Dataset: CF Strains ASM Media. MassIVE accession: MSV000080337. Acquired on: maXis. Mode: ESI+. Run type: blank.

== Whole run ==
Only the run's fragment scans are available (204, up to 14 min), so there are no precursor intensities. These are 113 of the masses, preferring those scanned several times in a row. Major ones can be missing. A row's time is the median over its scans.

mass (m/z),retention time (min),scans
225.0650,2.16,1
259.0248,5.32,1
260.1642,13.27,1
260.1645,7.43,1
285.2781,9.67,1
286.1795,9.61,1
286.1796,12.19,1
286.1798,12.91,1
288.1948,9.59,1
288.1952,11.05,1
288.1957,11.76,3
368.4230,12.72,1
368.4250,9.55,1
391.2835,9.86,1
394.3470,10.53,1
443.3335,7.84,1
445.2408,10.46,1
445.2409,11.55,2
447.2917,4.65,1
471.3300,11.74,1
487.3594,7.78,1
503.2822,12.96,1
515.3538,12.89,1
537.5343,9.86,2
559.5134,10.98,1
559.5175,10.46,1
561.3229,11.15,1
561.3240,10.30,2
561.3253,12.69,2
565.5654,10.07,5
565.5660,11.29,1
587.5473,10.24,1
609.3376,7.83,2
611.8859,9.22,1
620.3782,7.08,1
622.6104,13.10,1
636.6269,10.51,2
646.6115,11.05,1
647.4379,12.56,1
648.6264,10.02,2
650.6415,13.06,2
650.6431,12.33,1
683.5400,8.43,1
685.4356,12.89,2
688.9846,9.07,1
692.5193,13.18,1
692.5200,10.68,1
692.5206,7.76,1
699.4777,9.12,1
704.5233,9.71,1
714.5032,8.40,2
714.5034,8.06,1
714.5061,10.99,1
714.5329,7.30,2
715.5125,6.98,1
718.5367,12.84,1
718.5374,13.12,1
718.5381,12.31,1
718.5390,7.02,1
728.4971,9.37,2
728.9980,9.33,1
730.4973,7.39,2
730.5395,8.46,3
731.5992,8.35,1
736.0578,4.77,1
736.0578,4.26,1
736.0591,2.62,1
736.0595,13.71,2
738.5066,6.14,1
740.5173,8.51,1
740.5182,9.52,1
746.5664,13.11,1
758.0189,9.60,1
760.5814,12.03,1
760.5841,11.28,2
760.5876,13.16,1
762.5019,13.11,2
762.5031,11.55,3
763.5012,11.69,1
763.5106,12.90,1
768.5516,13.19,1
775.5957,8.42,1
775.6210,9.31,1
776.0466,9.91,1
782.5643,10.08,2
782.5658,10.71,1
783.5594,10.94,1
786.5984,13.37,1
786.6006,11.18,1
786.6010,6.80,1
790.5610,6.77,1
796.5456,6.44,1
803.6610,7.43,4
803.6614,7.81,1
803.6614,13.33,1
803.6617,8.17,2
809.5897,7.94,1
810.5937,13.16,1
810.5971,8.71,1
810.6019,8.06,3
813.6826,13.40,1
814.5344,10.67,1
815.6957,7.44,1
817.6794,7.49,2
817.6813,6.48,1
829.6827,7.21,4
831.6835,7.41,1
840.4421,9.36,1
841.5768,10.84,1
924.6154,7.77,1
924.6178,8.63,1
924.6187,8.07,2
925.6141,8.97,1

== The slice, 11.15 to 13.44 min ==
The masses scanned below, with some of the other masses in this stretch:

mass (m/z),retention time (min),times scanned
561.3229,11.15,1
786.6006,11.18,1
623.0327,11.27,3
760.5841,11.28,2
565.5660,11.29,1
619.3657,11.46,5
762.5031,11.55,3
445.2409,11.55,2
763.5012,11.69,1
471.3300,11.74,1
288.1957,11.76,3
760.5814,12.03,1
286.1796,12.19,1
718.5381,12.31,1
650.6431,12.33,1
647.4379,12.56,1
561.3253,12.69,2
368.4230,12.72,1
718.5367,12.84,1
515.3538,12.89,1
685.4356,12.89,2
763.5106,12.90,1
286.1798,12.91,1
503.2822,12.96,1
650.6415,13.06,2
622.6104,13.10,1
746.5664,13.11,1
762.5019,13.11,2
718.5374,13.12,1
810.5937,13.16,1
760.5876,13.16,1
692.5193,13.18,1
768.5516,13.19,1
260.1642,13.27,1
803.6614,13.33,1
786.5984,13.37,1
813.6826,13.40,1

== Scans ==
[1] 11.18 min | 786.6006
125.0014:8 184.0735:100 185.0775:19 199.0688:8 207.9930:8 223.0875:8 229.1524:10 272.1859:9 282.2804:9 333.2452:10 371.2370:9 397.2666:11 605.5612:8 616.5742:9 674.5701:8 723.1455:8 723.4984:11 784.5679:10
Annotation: The ion is C44H85NO8P+. Likely class: Glycerophospholipids.
Peak assignments:
- 674.5701: C42H76NO5+
- 616.5742: C37H79NO3P+
- 282.2804: C18H36NO+
- 272.1859: C14H26NO4+

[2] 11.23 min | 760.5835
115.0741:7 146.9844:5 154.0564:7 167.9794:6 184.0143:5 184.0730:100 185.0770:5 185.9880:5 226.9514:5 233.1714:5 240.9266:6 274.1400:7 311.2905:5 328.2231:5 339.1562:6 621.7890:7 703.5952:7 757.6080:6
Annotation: Likely the lipid PC 34:1 (C42H82NO8P, [M+H]+).
Peak assignments:
- 339.1562: C14H28O7P+
- 328.2231: C14H35NO5P+
- 274.1400: C9H25NO6P+
- 184.0143: C7H7NO3P+
- 146.9844: C4H4O4P+
- 115.0741: C6H11O2+

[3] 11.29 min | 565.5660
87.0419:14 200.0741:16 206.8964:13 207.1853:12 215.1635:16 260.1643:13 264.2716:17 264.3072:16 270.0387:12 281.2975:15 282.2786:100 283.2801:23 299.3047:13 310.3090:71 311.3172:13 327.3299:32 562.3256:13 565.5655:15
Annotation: Ion formula probably C36H73N2O2+.

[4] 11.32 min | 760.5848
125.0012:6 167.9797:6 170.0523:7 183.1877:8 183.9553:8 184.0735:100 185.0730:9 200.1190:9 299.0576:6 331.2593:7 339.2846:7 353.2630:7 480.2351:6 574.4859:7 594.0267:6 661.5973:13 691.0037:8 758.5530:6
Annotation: phosphatidylcholine; PC 34:1; C42H82NO8P; [M+H]+.
Peak assignments:
- 125.0012: C2H6O4P+

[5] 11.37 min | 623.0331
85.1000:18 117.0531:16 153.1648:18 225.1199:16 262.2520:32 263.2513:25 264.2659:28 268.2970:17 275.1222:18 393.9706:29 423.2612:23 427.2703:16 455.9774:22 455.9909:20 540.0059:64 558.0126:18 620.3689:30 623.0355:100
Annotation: Low-mass fragments fit 153.1648 C11H21+, 85.1000 C6H13+.

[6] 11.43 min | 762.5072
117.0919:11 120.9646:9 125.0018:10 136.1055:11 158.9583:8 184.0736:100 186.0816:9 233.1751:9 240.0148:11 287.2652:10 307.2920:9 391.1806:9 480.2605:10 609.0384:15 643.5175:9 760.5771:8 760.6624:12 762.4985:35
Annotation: Ion formula probably C43H73NO8P+. Likely class: Glycerophospholipids.
Peak assignments:
- 762.4985: C43H73NO8P+ precursor
- 233.1751: C12H25O4+
- 117.0919: C6H13O2+

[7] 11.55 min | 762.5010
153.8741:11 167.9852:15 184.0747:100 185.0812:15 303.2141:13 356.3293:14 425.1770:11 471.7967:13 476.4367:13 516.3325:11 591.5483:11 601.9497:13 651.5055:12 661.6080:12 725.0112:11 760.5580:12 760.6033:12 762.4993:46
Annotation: Ion formula probably C43H73NO8P+.
Peak assignments:
- 762.4993: C43H73NO8P+ precursor
- 591.5483: C42H71O+
- 356.3293: C25H42N+
- 303.2141: C16H31O5+
- 185.0812: C9H13O4+

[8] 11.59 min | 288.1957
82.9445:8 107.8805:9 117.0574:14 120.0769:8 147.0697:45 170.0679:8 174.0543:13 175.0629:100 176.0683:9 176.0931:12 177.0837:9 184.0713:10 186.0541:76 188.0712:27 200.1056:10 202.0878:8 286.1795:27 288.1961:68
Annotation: The ion is C18H26NO2+. This scan alone may not settle the call.

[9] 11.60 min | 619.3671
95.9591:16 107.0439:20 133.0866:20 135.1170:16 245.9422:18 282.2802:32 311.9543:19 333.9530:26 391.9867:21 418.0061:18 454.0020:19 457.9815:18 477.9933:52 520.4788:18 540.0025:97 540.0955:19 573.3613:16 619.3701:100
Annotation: Precursor loses CH2O2 to 573.3613. Low-mass fragments fit 135.1170 C10H15+.

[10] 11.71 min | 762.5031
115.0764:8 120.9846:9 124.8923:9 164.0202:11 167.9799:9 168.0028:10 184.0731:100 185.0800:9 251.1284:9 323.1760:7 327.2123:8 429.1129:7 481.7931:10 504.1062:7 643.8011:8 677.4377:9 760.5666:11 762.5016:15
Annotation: Formula only (level 4): ion C43H73NO8P+; adduct uncertain.
Peak assignments:
- 762.5016: C43H73NO8P+ precursor
- 677.4377: C42H62O5P+
- 327.2123: C25H27+
- 323.1760: C18H28O3P+
- 251.1284: C14H19O4+
- 185.0800: C9H13O4+
- 115.0764: C6H11O2+

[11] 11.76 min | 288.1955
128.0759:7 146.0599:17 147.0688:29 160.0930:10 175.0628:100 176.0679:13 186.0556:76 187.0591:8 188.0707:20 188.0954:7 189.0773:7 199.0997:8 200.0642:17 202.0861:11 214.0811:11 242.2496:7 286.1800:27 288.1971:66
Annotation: The ion is C18H26NO2+. This scan alone may not settle the call.
Peak assignments:
- 288.1971: C18H26NO2+ precursor
- 202.0861: C12H12NO2+ loss of C6H14
- 188.0707: C11H10NO2+
- 146.0599: C9H8NO+

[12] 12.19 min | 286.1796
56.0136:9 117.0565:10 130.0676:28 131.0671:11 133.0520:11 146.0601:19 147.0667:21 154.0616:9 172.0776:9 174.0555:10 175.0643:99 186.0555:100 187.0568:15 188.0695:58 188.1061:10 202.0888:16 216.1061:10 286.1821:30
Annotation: Likely formula C18H23NO2 ([M+H]+, ion C18H24NO2+). Likely class: Quinolines and derivatives.
Peak assignments:
- 286.1821: C18H24NO2+ precursor
- 188.1061: C12H14NO+ loss of C6H10O
- 188.0695: C11H10NO2+ loss of C7H14
- 186.0555: C11H8NO2+
- 174.0555: C10H8NO2+
- 146.0601: C9H8NO+
- 56.0136: C2H2NO+
Ranked candidates for C18H23NO2 [M+H]+:
- 1-hydroxy-2-(non-1-en-1-yl)quinolin-4-one, CCCCCCCC=Cc1cc(=O)c2ccccc2n1O (0.15)
- not listed (0.85)

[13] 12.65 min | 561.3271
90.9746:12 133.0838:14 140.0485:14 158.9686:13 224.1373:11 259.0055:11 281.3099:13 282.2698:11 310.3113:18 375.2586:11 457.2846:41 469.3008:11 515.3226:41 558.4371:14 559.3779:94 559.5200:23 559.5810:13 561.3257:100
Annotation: Ion formula probably C28H49O11+. The call may need more than this one scan. Much of the strong signal is not assigned to this ion.

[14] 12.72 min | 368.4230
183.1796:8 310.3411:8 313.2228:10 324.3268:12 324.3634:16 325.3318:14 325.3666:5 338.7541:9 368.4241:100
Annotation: Ion formula probably C25H54N+. This scan alone may not settle the call.

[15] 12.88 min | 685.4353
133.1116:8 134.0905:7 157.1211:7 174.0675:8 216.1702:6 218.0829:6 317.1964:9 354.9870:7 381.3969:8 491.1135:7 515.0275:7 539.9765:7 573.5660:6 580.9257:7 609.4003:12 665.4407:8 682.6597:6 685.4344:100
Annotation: The ion is C42H63NaO4P+. This ion alone may not settle the call.

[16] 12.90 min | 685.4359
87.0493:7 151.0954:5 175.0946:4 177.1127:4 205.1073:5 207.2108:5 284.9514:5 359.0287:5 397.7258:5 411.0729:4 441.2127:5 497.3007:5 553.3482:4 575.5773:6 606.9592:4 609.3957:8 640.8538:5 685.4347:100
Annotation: Ion formula probably C42H63NaO4P+. This ion alone may not settle the call.

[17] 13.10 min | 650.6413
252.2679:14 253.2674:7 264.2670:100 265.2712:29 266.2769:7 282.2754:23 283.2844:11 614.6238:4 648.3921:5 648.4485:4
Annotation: Likely formula C42H83NO3 ([M+H]+, ion C42H84NO3+). Likely class: Sphingolipids.
Peak assignments:
- 614.6238: C42H80NO+ loss of 2 H2O
- 264.2670: C18H34N+
- 252.2679: C17H34N+

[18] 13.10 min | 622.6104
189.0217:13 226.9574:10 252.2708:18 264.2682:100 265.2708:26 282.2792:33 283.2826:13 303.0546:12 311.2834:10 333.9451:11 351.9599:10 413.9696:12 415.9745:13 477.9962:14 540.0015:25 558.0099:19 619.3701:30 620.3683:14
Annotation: ceramide; Cer 18:1;O2/22:0; C40H79NO3; [M+H]+. Double-bond positions are not determined.
Peak assignments:
- 282.2792: C18H36NO+
- 264.2682: C18H34N+
- 252.2708: C17H34N+

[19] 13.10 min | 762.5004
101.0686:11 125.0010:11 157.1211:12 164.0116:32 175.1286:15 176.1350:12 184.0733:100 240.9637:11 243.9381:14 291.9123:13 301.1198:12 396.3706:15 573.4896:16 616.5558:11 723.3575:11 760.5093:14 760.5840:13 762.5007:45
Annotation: Ion formula probably C41H74NNaO8P+. This ion alone may not settle the call.
Peak assignments:
- 762.5007: C41H74NNaO8P+ precursor
- 157.1211: C9H17O2+

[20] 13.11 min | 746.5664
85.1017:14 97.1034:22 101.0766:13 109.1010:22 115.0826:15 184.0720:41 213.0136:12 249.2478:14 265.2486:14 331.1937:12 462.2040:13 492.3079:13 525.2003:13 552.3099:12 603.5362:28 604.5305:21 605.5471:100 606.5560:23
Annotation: The ion is C41H81NO8P+. Likely class: Glycerophospholipids.
Peak assignments:
- 606.5560: C35H77NO4P+
- 605.5471: C39H73O4+
- 604.5305: C38H70NO4+
- 603.5362: C39H71O4+
- 492.3079: C24H47NO7P+
- 109.1010: C8H13+
- 85.1017: C6H13+

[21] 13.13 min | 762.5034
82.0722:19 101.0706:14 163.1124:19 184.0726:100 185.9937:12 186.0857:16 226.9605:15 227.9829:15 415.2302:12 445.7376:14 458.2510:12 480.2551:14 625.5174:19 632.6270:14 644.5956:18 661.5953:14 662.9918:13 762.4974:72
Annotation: Ion formula probably C41H74NNaO8P+. This ion alone may not settle the call.
Peak assignments:
- 762.4974: C41H74NNaO8P+ precursor
- 625.5174: C39H70NaO4+
- 163.1124: C11H15O+

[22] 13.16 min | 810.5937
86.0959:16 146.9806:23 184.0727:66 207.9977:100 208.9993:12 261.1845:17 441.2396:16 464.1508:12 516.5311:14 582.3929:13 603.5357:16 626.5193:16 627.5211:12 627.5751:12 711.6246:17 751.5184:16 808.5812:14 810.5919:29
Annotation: Ion formula probably C46H85NO8P+. This scan alone may not settle the call.

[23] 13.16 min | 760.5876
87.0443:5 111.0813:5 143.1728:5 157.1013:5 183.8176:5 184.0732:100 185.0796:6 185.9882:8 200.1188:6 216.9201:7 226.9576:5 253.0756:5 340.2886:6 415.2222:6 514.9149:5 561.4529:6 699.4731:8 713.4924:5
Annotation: [M+H]+ of PC 34:1, C42H82NO8P (rule-based lipid annotation).
Peak assignments:
- 157.1013: C12H13+
- 111.0813: C7H11O+
- 87.0443: C4H7O2+

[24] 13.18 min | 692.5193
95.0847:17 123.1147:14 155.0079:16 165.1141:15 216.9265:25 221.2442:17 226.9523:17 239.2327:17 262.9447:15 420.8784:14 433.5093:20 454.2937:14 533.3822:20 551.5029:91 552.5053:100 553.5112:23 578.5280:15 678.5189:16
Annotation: Ion formula probably C37H75NO8P+.

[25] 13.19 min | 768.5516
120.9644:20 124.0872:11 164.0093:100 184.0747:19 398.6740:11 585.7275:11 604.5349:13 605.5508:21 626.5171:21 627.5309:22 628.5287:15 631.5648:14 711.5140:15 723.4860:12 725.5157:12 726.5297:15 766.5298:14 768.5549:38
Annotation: Ion formula probably C41H80NNaO8P+. Likely class: Glycerophospholipids.
Peak assignments:
- 768.5549: C41H80NNaO8P+ precursor
- 725.5157: C39H75NaO8P+ loss of C2H5N
- 631.5648: C39H76NaO4+
- 627.5309: C39H72NaO4+
- 164.0093: C2H8NNaO4P+

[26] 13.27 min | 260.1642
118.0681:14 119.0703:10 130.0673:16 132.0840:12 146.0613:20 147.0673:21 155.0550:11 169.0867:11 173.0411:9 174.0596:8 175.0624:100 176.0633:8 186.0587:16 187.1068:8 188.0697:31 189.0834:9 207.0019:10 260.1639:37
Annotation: Likely formula C16H21NO2 ([M+H]+, ion C16H22NO2+).
Peak assignments:
- 260.1639: C16H22NO2+ precursor
- 188.0697: C11H10NO2+ loss of C5H12
- 146.0613: C9H8NO+
Ranked candidates for C16H21NO2 [M+H]+:
- 2-heptyl-3-hydroxy-4(1H)-Quinolone, CCCCCCCc1nc2ccccc2c(O)c1O (0.43)
- not listed (0.57)

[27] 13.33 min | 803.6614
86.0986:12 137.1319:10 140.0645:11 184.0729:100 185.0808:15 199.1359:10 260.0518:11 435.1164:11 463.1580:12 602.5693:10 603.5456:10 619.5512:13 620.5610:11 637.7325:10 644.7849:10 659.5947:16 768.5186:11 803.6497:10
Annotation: Ion formula probably C45H92N2O7P+.
Peak assignments:
- 620.5610: C39H74NO4+
- 603.5456: C36H76O4P+
- 185.0808: C9H13O4+
- 137.1319: C10H17+

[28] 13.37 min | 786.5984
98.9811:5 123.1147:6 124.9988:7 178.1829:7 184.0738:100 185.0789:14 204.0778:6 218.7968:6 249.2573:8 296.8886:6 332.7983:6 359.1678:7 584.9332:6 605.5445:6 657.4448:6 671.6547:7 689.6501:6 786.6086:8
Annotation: Level 3: PC 36:2 | C44H84NO8P | [M+H]+. Sum composition; the individual chains are not resolved.
Peak assignments:
- 786.6086: C44H85NO8P+ precursor
- 657.4448: C36H66O8P+
- 249.2573: C18H33+
- 204.0778: C8H15NO3P+
- 124.9988: C2H6O4P+

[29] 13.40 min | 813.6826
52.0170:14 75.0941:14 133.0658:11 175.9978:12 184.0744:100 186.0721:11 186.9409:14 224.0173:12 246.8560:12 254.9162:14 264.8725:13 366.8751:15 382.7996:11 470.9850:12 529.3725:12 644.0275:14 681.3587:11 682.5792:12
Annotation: Lipid: SM 42:2;O2 (C47H93N2O6P, [M+H]+).
Peak assignments:
- 529.3725: C28H54N2O5P+
- 133.0658: C9H9O+
- 52.0170: C3H2N+

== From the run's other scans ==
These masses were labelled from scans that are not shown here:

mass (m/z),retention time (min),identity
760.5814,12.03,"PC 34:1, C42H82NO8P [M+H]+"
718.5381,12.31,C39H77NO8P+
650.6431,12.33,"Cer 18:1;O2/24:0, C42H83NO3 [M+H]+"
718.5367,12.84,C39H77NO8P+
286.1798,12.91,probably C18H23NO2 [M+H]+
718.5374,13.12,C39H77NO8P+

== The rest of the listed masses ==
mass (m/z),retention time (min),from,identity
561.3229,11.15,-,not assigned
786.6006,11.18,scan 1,C44H85NO8P+
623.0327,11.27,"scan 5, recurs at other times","not assigned (perhaps background, or a peak's tail)"
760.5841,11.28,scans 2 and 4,"likely PC 34:1, C42H82NO8P [M+H]+"
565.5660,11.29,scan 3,tentatively C36H73N2O2+
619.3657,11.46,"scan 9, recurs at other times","not assigned (perhaps background, or a peak's tail)"
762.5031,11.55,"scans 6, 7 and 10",tentatively C43H73NO8P+
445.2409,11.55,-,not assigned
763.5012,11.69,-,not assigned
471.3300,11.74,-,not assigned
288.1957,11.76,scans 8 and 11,probably C18H26NO2+
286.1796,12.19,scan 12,probably C18H23NO2 [M+H]+
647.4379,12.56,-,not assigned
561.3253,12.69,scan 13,tentatively C28H49O11+ (the spectrum may be mixed)
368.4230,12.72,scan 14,tentatively C25H54N+
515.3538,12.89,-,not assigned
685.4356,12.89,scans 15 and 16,probably C42H63NaO4P+
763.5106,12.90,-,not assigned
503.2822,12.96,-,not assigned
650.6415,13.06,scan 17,probably C42H83NO3 [M+H]+
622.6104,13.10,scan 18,"Cer 18:1;O2/22:0, C40H79NO3 [M+H]+"
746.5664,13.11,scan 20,C41H81NO8P+
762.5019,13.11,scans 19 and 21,tentatively C41H74NNaO8P+
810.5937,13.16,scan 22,tentatively C46H85NO8P+
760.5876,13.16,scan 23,"PC 34:1, C42H82NO8P [M+H]+"
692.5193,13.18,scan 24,tentatively C37H75NO8P+
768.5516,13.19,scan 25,tentatively C41H80NNaO8P+
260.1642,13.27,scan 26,probably C16H21NO2 [M+H]+
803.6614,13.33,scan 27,tentatively C45H92N2O7P+
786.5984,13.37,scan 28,"PC 36:2, C44H84NO8P [M+H]+"
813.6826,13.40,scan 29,"SM 42:2;O2, C47H93N2O6P [M+H]+"